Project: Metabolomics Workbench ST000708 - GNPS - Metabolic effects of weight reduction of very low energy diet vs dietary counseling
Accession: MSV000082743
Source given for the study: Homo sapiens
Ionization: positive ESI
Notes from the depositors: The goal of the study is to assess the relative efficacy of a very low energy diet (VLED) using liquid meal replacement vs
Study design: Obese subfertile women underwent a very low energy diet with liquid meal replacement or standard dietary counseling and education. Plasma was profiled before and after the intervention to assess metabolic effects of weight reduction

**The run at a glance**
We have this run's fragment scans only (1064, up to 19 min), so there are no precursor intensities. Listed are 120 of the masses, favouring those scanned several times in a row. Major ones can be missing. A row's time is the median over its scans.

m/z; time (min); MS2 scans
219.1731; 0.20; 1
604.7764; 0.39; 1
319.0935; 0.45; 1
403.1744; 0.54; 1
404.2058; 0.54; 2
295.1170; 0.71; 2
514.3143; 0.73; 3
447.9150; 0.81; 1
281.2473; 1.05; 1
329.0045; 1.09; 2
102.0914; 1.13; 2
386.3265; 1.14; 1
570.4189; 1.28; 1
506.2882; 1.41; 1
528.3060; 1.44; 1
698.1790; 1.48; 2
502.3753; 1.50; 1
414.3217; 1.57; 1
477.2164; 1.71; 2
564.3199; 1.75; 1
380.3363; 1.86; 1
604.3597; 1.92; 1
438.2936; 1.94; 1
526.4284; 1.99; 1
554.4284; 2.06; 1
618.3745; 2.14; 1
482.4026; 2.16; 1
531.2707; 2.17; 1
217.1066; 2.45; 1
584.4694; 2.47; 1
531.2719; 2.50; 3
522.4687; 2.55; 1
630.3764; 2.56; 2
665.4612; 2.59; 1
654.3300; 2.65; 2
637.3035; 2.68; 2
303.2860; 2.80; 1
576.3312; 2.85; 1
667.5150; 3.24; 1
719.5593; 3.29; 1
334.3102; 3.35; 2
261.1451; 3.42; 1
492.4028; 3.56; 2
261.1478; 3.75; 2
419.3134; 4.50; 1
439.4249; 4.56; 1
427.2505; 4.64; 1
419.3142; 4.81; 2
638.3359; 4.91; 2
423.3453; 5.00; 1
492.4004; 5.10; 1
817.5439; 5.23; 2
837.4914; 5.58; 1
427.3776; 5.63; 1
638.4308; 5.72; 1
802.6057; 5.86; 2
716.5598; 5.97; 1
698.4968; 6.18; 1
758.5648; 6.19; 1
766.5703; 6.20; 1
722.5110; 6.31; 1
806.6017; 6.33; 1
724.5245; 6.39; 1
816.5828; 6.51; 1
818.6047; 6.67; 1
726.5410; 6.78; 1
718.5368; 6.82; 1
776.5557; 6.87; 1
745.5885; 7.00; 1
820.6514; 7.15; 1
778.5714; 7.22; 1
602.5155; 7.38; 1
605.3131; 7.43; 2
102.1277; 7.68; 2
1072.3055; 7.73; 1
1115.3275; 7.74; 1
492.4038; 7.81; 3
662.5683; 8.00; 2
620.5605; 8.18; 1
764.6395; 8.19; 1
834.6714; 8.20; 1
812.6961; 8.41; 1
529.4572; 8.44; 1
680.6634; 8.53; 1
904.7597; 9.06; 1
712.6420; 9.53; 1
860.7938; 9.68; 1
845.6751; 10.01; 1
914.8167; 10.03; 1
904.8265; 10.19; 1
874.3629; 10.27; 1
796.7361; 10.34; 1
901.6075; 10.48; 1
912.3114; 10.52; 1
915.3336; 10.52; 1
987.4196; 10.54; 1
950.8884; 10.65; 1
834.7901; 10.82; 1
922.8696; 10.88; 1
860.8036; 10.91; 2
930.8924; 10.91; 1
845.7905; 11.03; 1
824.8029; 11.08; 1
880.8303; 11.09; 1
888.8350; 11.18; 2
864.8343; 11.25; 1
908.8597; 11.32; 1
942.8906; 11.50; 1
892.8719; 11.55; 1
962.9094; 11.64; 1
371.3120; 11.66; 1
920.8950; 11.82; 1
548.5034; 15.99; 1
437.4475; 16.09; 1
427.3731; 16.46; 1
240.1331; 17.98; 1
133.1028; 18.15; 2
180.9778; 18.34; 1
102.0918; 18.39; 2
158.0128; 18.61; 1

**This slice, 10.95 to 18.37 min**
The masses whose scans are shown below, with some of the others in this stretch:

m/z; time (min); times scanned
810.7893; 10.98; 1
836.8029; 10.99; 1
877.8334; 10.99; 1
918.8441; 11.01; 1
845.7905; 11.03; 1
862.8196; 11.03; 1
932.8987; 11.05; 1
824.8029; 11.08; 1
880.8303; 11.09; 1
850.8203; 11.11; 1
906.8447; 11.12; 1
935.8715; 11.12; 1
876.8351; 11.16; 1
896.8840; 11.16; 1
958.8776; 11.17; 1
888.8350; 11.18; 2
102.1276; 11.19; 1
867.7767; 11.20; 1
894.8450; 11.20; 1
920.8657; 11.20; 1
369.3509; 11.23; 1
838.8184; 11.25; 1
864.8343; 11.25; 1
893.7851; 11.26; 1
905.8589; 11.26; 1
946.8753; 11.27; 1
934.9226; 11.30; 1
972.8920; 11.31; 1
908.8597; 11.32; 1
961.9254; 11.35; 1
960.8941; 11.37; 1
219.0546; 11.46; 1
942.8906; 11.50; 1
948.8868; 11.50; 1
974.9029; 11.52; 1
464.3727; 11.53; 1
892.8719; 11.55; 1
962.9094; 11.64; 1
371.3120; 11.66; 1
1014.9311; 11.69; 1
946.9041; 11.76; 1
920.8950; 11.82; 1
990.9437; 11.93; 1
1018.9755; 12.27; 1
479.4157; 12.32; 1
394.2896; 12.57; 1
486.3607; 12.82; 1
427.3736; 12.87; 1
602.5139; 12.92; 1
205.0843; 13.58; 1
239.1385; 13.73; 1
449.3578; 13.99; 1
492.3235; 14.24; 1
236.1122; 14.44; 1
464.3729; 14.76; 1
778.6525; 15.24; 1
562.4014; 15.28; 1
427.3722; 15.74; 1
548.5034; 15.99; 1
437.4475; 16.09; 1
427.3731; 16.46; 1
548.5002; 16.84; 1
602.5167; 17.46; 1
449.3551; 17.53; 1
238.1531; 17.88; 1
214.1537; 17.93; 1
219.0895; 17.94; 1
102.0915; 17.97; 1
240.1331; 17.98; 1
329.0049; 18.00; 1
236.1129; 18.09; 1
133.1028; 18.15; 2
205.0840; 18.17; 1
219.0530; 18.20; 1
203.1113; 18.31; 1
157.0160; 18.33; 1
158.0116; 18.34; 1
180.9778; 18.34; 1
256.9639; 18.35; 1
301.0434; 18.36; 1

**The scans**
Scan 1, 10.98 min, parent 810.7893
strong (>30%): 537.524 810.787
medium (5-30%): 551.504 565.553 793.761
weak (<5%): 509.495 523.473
Best ion formula, uncertain: C51H104NO5+.
Peak assignments: 537.524 C35H69O3+ | 565.553 C37H73O3+ | 793.761 C51H101O5+ (loss of NH3) | 810.787 C51H104NO5+ (precursor)

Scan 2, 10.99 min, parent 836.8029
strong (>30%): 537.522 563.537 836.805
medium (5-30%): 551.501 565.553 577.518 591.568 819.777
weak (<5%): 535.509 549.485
Best ion formula, uncertain: C53H106NO5+.
Peak assignments: 537.522 C35H69O3+ | 551.501 C35H67O4+ | 563.537 C37H71O3+ | 565.553 C37H73O3+ | 591.568 C39H75O3+ | 819.777 C53H103O5+ (loss of NH3) | 836.805 C53H106NO5+ (precursor)

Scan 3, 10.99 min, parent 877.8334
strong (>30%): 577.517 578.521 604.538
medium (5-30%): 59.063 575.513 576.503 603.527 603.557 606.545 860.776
Best ion formula, uncertain: C56H110NO5+. The selected precursor is its M+1 isotope peak.

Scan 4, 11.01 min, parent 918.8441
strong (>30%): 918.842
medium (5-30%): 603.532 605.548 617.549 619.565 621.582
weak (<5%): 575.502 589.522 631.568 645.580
Level 3: TG 55:2 | C58H108O6 | [M+NH4]+.
Peak assignments: 575.502 C37H67O4+ | 589.522 C38H69O4+ | 603.532 C39H71O4+ | 605.548 C39H73O4+ | 617.549 C40H73O4+ | 619.565 C40H75O4+ | 621.582 C40H77O4+ | 631.568 C41H75O4+ | 645.580 C42H77O4+ | 918.842 C58H112NO6+ (precursor)

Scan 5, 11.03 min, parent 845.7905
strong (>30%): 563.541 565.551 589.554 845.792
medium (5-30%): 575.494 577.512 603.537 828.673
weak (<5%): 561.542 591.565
Best ion formula, uncertain: C55H105O5+.
Peak assignments: 563.541 C37H71O3+ | 565.551 C37H73O3+ | 589.554 C39H73O3+ | 603.537 C39H71O4+ | 845.792 C55H105O5+ (precursor)

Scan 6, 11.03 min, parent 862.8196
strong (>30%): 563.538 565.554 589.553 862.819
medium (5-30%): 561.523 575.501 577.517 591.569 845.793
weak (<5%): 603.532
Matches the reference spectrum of TG O-52:2: C55H104O5, ion [M+NH4]+. Sum composition; the individual chains are not resolved.
Peak assignments: 561.523 C37H69O3+ | 563.538 C37H71O3+ | 565.554 C37H73O3+ | 577.517 C37H69O4+ | 589.553 C39H73O3+ | 591.569 C39H75O3+ | 862.819 C55H108NO5+ (precursor)

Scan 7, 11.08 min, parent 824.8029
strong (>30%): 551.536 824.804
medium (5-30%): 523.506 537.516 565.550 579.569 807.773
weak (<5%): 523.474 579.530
Best ion formula, uncertain: C52H106NO5+.
Peak assignments: 523.506 C34H67O3+ | 551.536 C36H71O3+ | 579.569 C38H75O3+ | 807.773 C52H103O5+ (loss of NH3) | 824.804 C52H106NO5+ (precursor)

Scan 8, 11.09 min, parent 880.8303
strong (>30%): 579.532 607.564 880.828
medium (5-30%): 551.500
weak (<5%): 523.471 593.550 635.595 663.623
Level 3: TG 52:0 | C55H106O6 | [M+NH4]+.
Peak assignments: 551.500 C35H67O4+ | 579.532 C37H71O4+ | 607.564 C39H75O4+ | 880.828 C55H110NO6+ (precursor)

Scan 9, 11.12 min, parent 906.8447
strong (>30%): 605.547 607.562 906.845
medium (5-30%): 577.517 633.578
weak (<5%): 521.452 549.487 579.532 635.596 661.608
[M+NH4]+ of TG 54:1, C57H108O6 (rule-based lipid annotation). Sum composition; the individual chains are not resolved.
Peak assignments: 549.487 C35H65O4+ | 577.517 C37H69O4+ | 605.547 C39H73O4+ | 607.562 C39H75O4+ | 633.578 C41H77O4+ | 906.845 C57H112NO6+ (precursor)

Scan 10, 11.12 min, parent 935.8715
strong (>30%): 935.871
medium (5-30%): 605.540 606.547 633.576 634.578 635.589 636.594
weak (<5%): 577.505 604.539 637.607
Best ion formula, uncertain: C58H115N2O6+. Another ion of the same compound would help confirm this. (p = 0.87).
Peak assignments: 577.505 C36H67NO4+• | 605.540 C38H71NO4+• | 606.547 C38H72NO4+ | 634.578 C40H76NO4+ | 636.594 C40H78NO4+ | 935.871 C58H115N2O6+ (precursor)

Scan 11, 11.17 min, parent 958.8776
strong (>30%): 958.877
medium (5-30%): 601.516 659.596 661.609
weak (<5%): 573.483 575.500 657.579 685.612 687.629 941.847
triacylglycerol; TG 58:3; C61H112O6; [M+NH4]+.
Peak assignments: 573.483 C37H65O4+ | 575.500 C37H67O4+ | 601.516 C39H69O4+ | 657.579 C43H77O4+ | 659.596 C43H79O4+ | 661.609 C43H81O4+ | 685.612 C45H81O4+ | 687.629 C45H83O4+ | 941.847 C61H113O6+ (loss of NH3) | 958.877 C61H116NO6+ (precursor)

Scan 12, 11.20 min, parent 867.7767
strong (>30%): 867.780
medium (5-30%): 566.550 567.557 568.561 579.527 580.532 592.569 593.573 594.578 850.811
The ion is C55H104NaO5+. Another ion of the same compound would help confirm this.

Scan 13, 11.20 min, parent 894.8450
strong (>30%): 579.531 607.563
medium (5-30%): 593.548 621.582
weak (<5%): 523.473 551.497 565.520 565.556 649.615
Lipid: TG 53:0 (C56H108O6, [M+NH4]+).
Peak assignments: 579.531 C37H71O4+ | 593.548 C38H73O4+ | 607.563 C39H75O4+ | 621.582 C40H77O4+

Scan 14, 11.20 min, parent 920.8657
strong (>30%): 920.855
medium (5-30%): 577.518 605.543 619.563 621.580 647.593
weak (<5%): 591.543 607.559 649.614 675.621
Lipid: TG 55:1 (C58H110O6, [M+NH4]+).
Peak assignments: 577.518 C37H69O4+ | 619.563 C40H75O4+ | 621.580 C40H77O4+ | 647.593 C42H79O4+ | 649.614 C42H81O4+ | 920.855 C58H114NO6+ (precursor)

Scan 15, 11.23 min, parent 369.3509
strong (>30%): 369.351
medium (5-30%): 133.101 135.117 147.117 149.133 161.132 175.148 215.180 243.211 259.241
The ion is C27H45+. (p = 1.00).
Peak assignments: 133.101 C10H13+ | 135.117 C10H15+ | 147.117 C11H15+ | 149.133 C11H17+ | 161.132 C12H17+ | 175.148 C13H19+ (loss of C14H26) | 215.180 C16H23+ (loss of C11H22) | 243.211 C18H27+ (loss of C9H18) | 259.241 C19H31+ (loss of C8H14) | 369.351 C27H45+ (precursor)

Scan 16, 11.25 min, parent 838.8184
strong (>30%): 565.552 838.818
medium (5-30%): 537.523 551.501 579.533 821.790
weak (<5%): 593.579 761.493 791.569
Best ion formula, uncertain: C53H108NO5+.
Peak assignments: 537.523 C35H69O3+ | 565.552 C37H73O3+ | 821.790 C53H105O5+ (loss of NH3) | 838.818 C53H108NO5+ (precursor)

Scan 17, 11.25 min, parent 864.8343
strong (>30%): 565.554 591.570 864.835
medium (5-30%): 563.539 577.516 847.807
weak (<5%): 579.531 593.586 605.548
Best ion formula, uncertain: C55H110NO5+.
Peak assignments: 563.539 C37H71O3+ | 565.554 C37H73O3+ | 591.570 C39H75O3+ | 847.807 C55H107O5+ (loss of NH3) | 864.835 C55H110NO5+ (precursor)

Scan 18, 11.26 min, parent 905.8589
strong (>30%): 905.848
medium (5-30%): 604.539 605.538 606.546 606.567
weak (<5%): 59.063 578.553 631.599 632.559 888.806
The ion is C57H113N2O5+. Another ion of the same compound would help confirm this. (p = 0.93).
Peak assignments: 578.553 C37H72NO3+ | 604.539 C39H72O4+• | 605.538 C38H71NO4+• | 606.546 C38H72NO4+

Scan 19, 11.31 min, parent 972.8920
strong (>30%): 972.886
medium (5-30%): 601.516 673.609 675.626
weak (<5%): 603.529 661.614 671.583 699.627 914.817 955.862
triacylglycerol; TG 59:3; C62H114O6; [M+NH4]+.
Peak assignments: 601.516 C39H69O4+ | 661.614 C43H81O4+ | 673.609 C44H81O4+ | 675.626 C44H83O4+ | 699.627 C46H83O4+ | 914.817 C58H108NO6+ (loss of C4H10) | 955.862 C62H115O6+ (loss of NH3) | 972.886 C62H118NO6+ (precursor)

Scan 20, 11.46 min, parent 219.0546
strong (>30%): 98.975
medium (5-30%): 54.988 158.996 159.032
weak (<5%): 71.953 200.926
Likely metal adduct ion. (p = 0.60)

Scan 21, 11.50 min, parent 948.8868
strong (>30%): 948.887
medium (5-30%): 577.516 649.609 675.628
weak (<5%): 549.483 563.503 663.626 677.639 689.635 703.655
Lipid: TG 57:1 (C60H114O6, [M+NH4]+).
Peak assignments: 549.483 C35H65O4+ | 563.503 C36H67O4+ | 577.516 C37H69O4+ | 649.609 C42H81O4+ | 663.626 C43H83O4+ | 675.628 C44H83O4+ | 677.639 C44H85O4+ | 689.635 C44H83NO4+• | 703.655 C46H87O4+ | 948.887 C60H118NO6+ (precursor)

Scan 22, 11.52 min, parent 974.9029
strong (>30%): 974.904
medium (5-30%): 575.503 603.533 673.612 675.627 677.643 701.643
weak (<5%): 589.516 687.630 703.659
Lipid: TG 59:2 (C62H116O6, [M+NH4]+).
Peak assignments: 575.503 C37H67O4+ | 589.516 C38H69O4+ | 603.533 C39H71O4+ | 673.612 C44H81O4+ | 675.627 C44H83O4+ | 677.643 C44H85O4+ | 687.630 C45H83O4+ | 701.643 C46H85O4+ | 703.659 C46H87O4+ | 974.904 C62H120NO6+ (precursor)

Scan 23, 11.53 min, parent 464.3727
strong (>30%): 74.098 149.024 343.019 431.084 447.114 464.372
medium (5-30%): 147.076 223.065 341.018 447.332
Best ion formula, uncertain: C28H50NO4+. A better scan would help confirm this.

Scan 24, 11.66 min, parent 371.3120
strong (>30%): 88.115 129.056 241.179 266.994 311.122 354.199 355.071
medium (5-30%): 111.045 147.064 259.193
By mass alone: 111.045 C6H7O2+.

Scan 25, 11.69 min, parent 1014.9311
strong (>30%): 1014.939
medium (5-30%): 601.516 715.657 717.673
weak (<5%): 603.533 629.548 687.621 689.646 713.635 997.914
Best ion formula, uncertain: C65H124NO6+.
Peak assignments: 601.516 C39H69O4+ | 603.533 C39H71O4+ | 629.548 C41H73O4+ | 689.646 C45H85O4+ | 713.635 C46H83NO4+• | 715.657 C47H87O4+ | 717.673 C47H89O4+ | 997.914 C65H121O6+ (loss of NH3) | 1014.939 C65H124NO6+ (precursor)

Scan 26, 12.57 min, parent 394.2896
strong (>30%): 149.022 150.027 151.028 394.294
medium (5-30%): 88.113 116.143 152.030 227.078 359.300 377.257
By mass alone: 116.143 C7H18N+, 88.113 C5H14N+.

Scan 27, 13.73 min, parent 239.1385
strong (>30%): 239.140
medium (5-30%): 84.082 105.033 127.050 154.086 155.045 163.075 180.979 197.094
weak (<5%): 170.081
Best ion formula, uncertain: C12H19N2O3+. The call may need more than this one scan. (p = 0.65).
Chance of each structure for C12H15NO3 [M+NH4]+: Carbofuran, CNC(=O)Oc1cccc2c1OC(C)(C)C2: 10% | not listed: 90%
Peak assignments: 105.033 C7H5O+ (loss of C5H14N2O2) | 127.050 C5H7N2O2+ (loss of C7H12O) | 154.086 C8H12NO2+ (loss of C4H7NO) | 155.045 C6H7N2O3+ (loss of C6H12) | 163.075 C10H11O2+ (loss of C2H8N2O) | 170.081 C8H12NO3+ (loss of C4H7N) | 239.140 C12H19N2O3+ (precursor)

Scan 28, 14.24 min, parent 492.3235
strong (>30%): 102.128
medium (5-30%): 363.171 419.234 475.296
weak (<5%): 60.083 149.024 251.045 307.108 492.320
Formula candidates: C28H47NO4P+, score 0.69; C30H42N3O3+, score 0.11. Assuming C28H47NO4P+: assigned product ions: 475.296 C28H44O4P+, 419.234 C24H36O4P+, 363.171 C20H28O4P+. Precursor loses NH3 to 475.296.

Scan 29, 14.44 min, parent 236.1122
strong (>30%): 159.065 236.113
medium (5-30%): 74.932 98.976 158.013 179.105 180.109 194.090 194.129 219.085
Likely triacetin, CC(=O)OCC(COC(C)=O)OC(C)=O or a close isomer (C9H14O6, [M+NH4]+). (p = 0.78).
Chance of each structure for C9H14O6 [M+NH4]+: triacetin, CC(=O)OCC(COC(C)=O)OC(C)=O: 39% | not listed: 61%
Peak assignments: 159.065 C7H11O4+ (loss of C2H7NO2) | 219.085 C9H15O6+ (loss of NH3) | 236.113 C9H18NO6+ (precursor)

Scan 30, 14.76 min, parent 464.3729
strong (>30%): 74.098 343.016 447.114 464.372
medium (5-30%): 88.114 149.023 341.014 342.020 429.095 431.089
Best ion formula, uncertain: C28H50NO4+. A better scan would help confirm this.

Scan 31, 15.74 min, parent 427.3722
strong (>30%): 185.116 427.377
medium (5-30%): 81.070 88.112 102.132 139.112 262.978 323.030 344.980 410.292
By mass alone: 139.112 C9H15O+, 88.112 C5H14N+, 81.070 C6H9+.

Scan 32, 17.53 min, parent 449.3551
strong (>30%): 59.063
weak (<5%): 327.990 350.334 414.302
Best ion formula, uncertain: C26H50NaO4+. Another ion of the same compound would help confirm this.

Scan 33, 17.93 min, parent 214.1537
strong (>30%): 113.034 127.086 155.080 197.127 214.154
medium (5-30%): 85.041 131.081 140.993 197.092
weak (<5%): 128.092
Best ion formula, uncertain: C10H20N3O2+. A better scan would help confirm this. (p = 0.83).
Peak assignments: 113.034 C4H5N2O2+ (loss of C6H15N) | 127.086 C6H11N2O+ (loss of C4H9NO) | 131.081 C5H11N2O2+ (loss of C5H9N) | 197.127 C10H17N2O2+ (loss of NH3) | 214.154 C10H20N3O2+ (precursor)

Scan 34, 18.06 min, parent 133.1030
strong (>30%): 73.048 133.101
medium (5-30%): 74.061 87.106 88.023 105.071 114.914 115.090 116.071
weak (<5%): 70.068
Likely siloxane background ion. (p = 0.95)

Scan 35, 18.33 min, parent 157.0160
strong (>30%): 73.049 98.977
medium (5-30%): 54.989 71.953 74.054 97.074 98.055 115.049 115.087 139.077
Likely inorganic or metal-containing ion. A better scan would help confirm this. (p = 0.75)

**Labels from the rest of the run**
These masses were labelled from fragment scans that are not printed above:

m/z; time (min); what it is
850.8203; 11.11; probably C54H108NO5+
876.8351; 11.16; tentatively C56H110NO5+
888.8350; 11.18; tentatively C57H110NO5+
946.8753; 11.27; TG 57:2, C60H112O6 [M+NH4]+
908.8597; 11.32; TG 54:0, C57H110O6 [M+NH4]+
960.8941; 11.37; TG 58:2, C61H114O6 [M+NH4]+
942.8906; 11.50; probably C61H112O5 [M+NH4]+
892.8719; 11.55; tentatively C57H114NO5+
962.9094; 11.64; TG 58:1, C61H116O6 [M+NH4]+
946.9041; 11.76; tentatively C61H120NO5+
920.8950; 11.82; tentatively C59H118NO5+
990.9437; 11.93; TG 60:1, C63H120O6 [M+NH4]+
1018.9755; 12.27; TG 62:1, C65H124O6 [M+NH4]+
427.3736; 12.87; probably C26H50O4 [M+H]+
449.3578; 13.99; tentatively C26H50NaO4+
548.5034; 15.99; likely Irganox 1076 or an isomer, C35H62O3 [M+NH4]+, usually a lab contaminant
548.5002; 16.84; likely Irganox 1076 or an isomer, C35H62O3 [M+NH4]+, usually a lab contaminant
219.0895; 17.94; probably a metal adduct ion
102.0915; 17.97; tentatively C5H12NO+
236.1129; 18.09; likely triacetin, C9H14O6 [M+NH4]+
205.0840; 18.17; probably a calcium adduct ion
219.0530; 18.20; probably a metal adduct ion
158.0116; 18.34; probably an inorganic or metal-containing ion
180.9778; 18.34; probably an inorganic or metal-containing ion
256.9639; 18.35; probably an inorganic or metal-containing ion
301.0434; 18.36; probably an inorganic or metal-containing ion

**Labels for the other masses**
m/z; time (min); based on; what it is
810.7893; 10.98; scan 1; tentatively C51H104NO5+
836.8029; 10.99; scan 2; tentatively C53H106NO5+
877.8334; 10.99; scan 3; perhaps an isotope peak of C56H110NO5+
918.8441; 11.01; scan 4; TG 55:2, C58H108O6 [M+NH4]+
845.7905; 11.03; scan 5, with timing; probably [M+H]+ of the molecule that gives 862.8196 (putatively TG O-52:2)
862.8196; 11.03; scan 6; putatively TG O-52:2, C55H104O5 [M+NH4]+
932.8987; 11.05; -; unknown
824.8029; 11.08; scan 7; tentatively C52H106NO5+
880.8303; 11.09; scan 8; TG 52:0, C55H106O6 [M+NH4]+
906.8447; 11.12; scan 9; TG 54:1, C57H108O6 [M+NH4]+
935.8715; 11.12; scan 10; tentatively C58H115N2O6+
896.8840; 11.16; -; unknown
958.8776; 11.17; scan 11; TG 58:3, C61H112O6 [M+NH4]+
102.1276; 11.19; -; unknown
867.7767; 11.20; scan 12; probably C55H104NaO5+
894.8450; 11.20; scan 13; TG 53:0, C56H108O6 [M+NH4]+
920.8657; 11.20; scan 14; TG 55:1, C58H110O6 [M+NH4]+
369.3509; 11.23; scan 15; C27H45+
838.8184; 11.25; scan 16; tentatively C53H108NO5+
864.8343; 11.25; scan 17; tentatively C55H110NO5+
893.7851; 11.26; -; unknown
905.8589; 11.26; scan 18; probably C57H113N2O5+
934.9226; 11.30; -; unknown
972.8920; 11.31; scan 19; TG 59:3, C62H114O6 [M+NH4]+
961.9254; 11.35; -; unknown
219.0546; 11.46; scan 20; probably a metal adduct ion
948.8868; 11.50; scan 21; TG 57:1, C60H114O6 [M+NH4]+
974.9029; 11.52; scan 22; TG 59:2, C62H116O6 [M+NH4]+
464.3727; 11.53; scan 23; tentatively C28H50NO4+
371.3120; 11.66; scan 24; unknown
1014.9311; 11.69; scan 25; tentatively C65H124NO6+
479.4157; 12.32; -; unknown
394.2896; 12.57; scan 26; unknown
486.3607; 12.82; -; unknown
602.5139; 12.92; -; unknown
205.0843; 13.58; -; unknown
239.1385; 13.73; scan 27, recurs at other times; tentatively C12H19N2O3+ (perhaps background, or a peak's tail)
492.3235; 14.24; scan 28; unknown
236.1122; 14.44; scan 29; likely triacetin or an isomer, C9H14O6 [M+NH4]+
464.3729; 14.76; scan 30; tentatively C28H50NO4+
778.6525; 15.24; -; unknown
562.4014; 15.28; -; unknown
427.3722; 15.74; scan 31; unknown
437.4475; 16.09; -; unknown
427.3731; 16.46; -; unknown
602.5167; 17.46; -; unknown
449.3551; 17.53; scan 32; tentatively C26H50NaO4+
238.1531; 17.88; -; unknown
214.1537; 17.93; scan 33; tentatively C10H20N3O2+
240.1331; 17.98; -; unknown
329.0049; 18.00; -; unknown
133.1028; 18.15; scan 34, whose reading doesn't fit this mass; unknown
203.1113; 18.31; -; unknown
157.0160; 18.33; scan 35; probably an inorganic or metal-containing ion

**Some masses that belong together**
- At 11.03 min, 2 masses probably come from one molecule, putatively TG O-52:2 (C55H104O5): 862.8196 [M+NH4]+ and 845.7905 [M+H]+.